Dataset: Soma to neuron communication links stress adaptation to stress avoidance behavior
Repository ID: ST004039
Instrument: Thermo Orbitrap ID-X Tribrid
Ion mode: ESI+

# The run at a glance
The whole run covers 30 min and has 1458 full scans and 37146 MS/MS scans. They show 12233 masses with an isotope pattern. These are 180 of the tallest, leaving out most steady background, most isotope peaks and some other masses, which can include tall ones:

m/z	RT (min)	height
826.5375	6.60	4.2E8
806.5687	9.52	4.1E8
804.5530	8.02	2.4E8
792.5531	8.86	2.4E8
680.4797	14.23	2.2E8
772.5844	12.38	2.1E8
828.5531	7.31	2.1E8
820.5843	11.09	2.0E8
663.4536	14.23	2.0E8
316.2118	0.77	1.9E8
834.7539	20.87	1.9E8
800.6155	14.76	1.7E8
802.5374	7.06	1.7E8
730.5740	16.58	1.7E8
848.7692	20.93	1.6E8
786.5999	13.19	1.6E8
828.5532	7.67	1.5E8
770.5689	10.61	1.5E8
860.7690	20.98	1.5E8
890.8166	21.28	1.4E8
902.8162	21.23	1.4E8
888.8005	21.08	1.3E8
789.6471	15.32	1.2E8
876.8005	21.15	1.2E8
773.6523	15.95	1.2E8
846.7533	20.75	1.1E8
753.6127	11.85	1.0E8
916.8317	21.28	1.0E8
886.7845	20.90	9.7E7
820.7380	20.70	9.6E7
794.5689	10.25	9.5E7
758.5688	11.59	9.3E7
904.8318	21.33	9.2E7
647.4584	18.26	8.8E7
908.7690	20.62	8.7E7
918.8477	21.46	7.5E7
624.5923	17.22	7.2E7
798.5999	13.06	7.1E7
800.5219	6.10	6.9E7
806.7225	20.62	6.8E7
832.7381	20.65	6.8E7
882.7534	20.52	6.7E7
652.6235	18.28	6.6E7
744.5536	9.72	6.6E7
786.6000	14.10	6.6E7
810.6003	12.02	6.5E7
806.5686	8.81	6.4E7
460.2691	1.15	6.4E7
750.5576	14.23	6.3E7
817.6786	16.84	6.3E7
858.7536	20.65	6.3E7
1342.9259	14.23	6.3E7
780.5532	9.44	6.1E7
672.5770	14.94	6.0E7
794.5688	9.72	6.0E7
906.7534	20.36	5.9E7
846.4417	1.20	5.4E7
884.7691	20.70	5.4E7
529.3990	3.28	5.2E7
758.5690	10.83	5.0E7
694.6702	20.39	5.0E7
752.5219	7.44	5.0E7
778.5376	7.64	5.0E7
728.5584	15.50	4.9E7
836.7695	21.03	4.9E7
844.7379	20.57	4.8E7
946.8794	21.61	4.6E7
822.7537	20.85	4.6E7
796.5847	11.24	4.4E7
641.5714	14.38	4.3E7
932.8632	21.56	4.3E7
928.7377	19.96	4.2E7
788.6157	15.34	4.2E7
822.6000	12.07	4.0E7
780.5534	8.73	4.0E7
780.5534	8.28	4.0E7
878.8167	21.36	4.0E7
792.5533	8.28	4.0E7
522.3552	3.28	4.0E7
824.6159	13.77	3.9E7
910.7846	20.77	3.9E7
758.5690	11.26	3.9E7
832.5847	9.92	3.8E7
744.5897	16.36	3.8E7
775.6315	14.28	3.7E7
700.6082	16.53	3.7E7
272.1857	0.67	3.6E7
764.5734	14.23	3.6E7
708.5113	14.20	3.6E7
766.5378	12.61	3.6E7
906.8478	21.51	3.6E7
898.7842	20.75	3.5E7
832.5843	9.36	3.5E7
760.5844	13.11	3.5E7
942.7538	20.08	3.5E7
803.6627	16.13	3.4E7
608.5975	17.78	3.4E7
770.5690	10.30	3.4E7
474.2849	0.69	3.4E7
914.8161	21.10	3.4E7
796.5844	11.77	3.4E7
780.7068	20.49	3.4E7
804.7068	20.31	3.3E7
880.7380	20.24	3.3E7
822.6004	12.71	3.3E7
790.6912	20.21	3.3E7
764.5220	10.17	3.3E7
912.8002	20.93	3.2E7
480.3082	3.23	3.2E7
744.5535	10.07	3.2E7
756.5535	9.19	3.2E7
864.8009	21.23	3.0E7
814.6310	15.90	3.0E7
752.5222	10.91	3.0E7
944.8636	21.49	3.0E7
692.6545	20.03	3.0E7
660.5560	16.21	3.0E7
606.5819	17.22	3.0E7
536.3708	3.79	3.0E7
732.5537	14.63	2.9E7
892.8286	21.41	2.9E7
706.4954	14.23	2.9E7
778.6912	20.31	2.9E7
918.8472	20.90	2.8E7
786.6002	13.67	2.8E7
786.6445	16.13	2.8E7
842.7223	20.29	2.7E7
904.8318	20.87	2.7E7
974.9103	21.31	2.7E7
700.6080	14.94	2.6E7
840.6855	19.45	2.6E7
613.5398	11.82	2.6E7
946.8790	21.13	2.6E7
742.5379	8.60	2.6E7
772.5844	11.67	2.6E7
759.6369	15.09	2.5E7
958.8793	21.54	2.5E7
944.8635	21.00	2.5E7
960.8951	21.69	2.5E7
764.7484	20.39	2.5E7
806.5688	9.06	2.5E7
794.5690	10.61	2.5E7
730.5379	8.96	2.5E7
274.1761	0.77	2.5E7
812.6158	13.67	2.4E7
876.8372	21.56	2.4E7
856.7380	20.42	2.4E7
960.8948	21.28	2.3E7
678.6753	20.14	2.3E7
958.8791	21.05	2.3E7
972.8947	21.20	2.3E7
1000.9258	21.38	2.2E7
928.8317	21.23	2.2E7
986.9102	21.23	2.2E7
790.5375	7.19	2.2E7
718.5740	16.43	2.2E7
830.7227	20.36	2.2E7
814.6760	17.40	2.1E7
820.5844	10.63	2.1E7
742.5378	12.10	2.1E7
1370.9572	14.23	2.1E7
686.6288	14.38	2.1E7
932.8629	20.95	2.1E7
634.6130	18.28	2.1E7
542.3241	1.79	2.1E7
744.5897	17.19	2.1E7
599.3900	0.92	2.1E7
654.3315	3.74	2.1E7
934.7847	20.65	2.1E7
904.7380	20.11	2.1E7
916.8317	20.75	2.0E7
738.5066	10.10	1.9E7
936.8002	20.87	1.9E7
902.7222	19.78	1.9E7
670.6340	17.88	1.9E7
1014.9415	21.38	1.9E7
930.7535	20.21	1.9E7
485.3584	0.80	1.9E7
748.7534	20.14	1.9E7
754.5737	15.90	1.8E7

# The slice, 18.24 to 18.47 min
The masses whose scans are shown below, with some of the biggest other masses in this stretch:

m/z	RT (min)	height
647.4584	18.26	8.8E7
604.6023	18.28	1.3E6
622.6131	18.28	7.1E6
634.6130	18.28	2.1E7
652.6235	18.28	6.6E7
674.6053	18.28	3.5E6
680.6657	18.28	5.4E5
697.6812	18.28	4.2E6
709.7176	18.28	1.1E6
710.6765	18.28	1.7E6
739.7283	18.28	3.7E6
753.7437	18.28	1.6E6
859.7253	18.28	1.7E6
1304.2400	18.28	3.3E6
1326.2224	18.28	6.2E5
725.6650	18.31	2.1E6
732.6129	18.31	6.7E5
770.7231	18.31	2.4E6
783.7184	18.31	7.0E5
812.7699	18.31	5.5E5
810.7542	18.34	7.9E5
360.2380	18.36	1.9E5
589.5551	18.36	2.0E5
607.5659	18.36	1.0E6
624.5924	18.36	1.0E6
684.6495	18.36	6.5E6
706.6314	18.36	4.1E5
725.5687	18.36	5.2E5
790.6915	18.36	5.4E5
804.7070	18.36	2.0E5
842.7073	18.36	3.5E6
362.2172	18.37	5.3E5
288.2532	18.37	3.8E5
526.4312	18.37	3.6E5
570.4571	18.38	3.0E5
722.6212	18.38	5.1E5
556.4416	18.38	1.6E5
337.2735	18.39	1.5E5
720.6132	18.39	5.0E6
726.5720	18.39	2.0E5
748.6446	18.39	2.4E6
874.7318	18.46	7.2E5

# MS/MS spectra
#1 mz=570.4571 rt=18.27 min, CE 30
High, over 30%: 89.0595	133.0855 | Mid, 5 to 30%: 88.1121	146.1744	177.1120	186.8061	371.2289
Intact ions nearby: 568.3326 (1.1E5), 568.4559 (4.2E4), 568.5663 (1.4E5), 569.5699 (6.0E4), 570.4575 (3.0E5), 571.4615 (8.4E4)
The ion is C29H64NO9+. Class: Organooxygen compounds.
Peaks:
89.0595: C4H9O2+
133.0855: C6H13O3+
177.1120: C8H17O4+

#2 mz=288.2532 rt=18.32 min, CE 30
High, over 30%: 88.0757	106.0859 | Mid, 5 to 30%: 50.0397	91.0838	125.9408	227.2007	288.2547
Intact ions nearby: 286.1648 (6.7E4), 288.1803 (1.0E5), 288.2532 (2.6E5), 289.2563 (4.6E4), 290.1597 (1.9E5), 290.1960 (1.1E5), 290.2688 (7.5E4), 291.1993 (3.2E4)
Lauryl diethanolamide, CCCCCCCCCCCC(=O)N(CCO)CCO or a close isomer (C16H33NO3, [M+H]+). Class: Fatty Acyls.
Peaks:
88.0757: C4H10NO+
106.0859: C4H12NO2+
227.2007: C14H27O2+ (C2H7NO lost)
288.2547: C16H34NO3+ (precursor)
Chance of each structure for C16H33NO3 [M+H]+:
Lauryl diethanolamide, CCCCCCCCCCCC(=O)N(CCO)CCO (0.16)
none of these (0.84)

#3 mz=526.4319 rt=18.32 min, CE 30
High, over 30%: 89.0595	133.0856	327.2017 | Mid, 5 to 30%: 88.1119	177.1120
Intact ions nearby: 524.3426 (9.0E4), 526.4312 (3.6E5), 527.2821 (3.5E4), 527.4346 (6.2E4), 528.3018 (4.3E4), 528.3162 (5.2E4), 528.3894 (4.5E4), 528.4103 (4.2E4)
The ion is C27H60NO8+. Class: Organooxygen compounds.

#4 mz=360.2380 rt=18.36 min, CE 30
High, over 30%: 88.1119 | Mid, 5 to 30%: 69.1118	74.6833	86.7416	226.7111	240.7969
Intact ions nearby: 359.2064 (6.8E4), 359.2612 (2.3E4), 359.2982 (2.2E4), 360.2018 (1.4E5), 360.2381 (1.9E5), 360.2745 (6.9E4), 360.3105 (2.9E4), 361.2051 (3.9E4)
Tentative composition C18H34NO6+. This scan alone may not settle the call. Much of the strong signal is not assigned to this ion. The spectrum may be mixed.

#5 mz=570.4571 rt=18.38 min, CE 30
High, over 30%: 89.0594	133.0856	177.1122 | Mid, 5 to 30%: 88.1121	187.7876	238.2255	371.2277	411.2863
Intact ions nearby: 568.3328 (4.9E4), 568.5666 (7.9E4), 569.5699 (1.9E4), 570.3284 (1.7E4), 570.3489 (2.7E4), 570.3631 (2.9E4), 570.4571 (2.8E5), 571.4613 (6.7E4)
Ion C29H64NO9+, likely [M+NH4]+ of C29H60O9; structure open. Class: Organooxygen compounds.
Peaks:
89.0594: C4H9O2+
133.0856: C6H13O3+
177.1122: C8H17O4+
371.2277: C16H35O9+
Chance of each structure for C29H60O9 [M+NH4]+:
CCCCCCCCCCCC(C)OCCOCCOCCOCCOCCOCCOCCOCCO (0.26)
CCCCCCCCCCCCCOCCOCCOCCOCCOCCOCCOCCOCCO (0.14)
CCCCCCCCCCC(CC)OCCOCCOCCOCCOCCOCCOCCOCCO (in silico) (0.04)
CCCCCCC(CCCCCC)OCCOCCOCCOCCOCCOCCOCCOCCO (in silico) (0.03)
none of these (0.53)

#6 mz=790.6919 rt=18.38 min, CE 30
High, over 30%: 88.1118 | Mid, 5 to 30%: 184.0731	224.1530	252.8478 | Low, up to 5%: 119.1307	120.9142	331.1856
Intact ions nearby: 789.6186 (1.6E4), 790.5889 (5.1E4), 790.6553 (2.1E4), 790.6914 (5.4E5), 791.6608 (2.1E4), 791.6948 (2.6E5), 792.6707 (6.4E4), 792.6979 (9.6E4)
Tentative composition C49H92NO6+.

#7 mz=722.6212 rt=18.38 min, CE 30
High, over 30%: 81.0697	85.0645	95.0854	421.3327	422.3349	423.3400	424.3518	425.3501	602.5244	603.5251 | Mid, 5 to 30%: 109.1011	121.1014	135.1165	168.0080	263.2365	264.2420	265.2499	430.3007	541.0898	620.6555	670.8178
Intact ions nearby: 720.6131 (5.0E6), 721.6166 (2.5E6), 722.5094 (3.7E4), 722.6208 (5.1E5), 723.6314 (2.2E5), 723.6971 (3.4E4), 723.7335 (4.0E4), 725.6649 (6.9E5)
Low-mass fragments fit 135.1165 C10H15+, 109.1011 C8H13+, 95.0854 C7H11+, 85.0645 C5H9O+, 81.0697 C6H9+.

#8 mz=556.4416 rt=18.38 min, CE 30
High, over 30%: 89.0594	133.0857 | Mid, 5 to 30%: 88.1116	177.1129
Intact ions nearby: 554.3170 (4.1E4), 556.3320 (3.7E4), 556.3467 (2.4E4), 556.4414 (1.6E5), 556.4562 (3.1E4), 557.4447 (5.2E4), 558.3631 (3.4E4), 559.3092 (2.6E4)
The ion is C28H62NO9+.
Peaks:
89.0594: C4H9O2+
133.0857: C6H13O3+

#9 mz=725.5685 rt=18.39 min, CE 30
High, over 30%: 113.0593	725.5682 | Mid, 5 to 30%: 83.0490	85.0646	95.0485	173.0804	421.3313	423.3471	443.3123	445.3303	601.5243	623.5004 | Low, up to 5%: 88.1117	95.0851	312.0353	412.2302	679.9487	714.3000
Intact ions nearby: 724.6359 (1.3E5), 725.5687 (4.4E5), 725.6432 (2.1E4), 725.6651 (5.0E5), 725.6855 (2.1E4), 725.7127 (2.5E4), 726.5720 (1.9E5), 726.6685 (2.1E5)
Tentative composition C44H78NaO6+. The spectrum may be mixed.
Peaks:
83.0490: C5H7O+
85.0646: C5H9O+
95.0485: C6H7O+
95.0851: C7H11+
113.0593: C6H9O2+
173.0804: C8H13O4+
421.3313: C26H45O4+
423.3471: C26H47O4+
443.3123: C26H44NaO4+
445.3303: C28H45O4+
725.5682: C44H78NaO6+ (precursor)

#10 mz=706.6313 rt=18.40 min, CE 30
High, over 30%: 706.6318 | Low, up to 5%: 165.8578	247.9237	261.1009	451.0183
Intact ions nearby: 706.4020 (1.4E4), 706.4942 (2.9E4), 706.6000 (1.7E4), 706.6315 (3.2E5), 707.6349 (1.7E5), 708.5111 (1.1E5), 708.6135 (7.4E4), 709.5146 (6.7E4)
The ion is C42H85NNaO5+. Another ion of the same compound would help confirm this.

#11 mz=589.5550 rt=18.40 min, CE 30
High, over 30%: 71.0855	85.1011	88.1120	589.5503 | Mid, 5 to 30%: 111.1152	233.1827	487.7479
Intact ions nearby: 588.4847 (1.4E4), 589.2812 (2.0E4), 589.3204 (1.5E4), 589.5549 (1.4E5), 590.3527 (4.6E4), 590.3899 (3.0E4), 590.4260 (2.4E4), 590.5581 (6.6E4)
Tentative composition C39H73O3+. Another ion of the same compound would help confirm this.
Peaks:
71.0855: C5H11+
85.1011: C6H13+
589.5503: C39H73O3+ (precursor)

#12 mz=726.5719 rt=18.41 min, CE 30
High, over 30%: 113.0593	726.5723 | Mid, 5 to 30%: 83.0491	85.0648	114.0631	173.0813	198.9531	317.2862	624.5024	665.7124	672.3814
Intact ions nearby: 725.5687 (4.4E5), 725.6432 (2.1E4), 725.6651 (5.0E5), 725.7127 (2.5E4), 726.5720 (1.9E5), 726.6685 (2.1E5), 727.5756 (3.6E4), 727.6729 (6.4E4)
Low-mass fragments fit 173.0813 C9H9N4+, 113.0593 C6H9O2+, 85.0648 C5H9O+, 83.0491 C5H7O+. The spectrum may be mixed.

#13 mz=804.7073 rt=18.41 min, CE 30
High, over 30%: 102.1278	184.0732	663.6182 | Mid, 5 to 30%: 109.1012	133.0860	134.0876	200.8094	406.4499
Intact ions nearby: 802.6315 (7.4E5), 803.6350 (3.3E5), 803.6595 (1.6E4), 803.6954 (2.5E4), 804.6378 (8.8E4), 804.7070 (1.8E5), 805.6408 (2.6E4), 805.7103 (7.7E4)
Low-mass fragments fit 133.0860 C6H13O3+, 109.1012 C8H13+, 102.1278 C6H16N+.

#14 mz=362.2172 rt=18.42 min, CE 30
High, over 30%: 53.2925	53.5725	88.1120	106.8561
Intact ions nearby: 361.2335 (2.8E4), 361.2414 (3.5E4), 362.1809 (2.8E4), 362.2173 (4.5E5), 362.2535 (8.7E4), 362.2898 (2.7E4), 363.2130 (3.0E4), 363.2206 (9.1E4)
Tentative composition C17H32NO7+. This scan alone may not settle the call. Much of the strong signal is not assigned to this ion.

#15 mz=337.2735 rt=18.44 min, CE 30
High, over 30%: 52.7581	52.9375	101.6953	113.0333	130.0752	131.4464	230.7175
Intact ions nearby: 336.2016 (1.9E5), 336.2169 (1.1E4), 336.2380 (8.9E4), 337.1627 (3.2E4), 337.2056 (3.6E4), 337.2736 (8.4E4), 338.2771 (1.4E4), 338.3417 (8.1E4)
The ion is C21H37O3+. May be an in-source fragment. Much of the strong signal is not assigned to this ion.

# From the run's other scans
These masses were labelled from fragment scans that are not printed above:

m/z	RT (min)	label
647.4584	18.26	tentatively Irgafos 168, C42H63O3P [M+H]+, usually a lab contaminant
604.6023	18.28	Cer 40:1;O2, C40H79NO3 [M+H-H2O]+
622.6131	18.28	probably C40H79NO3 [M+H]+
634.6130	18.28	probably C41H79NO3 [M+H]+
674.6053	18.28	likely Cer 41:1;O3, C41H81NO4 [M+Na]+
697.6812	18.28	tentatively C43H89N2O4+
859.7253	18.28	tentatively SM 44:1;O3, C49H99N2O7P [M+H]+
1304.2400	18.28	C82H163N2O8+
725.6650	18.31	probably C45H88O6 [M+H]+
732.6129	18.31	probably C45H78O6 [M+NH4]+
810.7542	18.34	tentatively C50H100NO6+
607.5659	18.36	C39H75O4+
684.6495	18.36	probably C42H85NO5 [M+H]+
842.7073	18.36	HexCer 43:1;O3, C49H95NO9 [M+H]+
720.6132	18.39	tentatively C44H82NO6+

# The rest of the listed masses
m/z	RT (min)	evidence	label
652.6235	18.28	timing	probably [M+H]+ of the molecule that gives 674.6053 (likely Cer 41:1;O3)
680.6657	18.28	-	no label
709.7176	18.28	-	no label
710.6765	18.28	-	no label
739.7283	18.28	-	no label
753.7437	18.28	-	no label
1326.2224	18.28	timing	probably [2M+Na]+ of the molecule that gives 674.6053 (likely Cer 41:1;O3)
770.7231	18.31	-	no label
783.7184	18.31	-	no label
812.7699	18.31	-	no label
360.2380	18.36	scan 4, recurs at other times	tentatively C18H34NO6+ (the spectrum may be mixed) (perhaps background, or a peak's tail)
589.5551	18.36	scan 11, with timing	probably [M+H-H2O]+ of the molecule that gives 607.5659 (C39H74O4)
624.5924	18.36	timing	probably [M+NH4]+ of the molecule that gives 607.5659 (C39H74O4)
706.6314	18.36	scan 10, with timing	probably [M+Na]+ of the molecule that gives 684.6495 (C42H85NO5)
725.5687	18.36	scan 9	tentatively C44H78NaO6+ (the spectrum may be mixed)
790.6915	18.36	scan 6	tentatively C49H92NO6+
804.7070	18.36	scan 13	no label
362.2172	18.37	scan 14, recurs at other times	tentatively C17H32NO7+ (the spectrum may be mixed) (perhaps background, or a peak's tail)
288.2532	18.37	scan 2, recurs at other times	Lauryl diethanolamide or an isomer, C16H33NO3 [M+H]+, usually a lab contaminant (perhaps background, or a peak's tail)
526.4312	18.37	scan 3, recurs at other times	C27H60NO8+ (perhaps background, or a peak's tail)
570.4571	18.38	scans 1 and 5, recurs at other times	probably C29H60O9 [M+NH4]+ (perhaps background, or a peak's tail)
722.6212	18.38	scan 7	no label
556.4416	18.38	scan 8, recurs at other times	C28H62NO9+ (perhaps background, or a peak's tail)
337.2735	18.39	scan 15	probably C21H37O3+ (the spectrum may be mixed)
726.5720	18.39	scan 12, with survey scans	probably an isotope peak of 725.5687
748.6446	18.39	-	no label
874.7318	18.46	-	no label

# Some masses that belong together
- At 18.28 min, 3 masses probably come from one molecule, likely Cer 41:1;O3 (C41H81NO4): 674.6053 [M+Na]+, 652.6235 [M+H]+ and 1326.2224 [2M+Na]+.
- At 18.36 min, 2 masses probably come from one molecule, C42H85NO5: 684.6495 [M+H]+ and 706.6314 [M+Na]+.
- At 18.36 min, 3 masses probably come from one molecule, C39H74O4: 607.5659 [M+H]+, 624.5924 [M+NH4]+ and 589.5551 [M+H-H2O]+.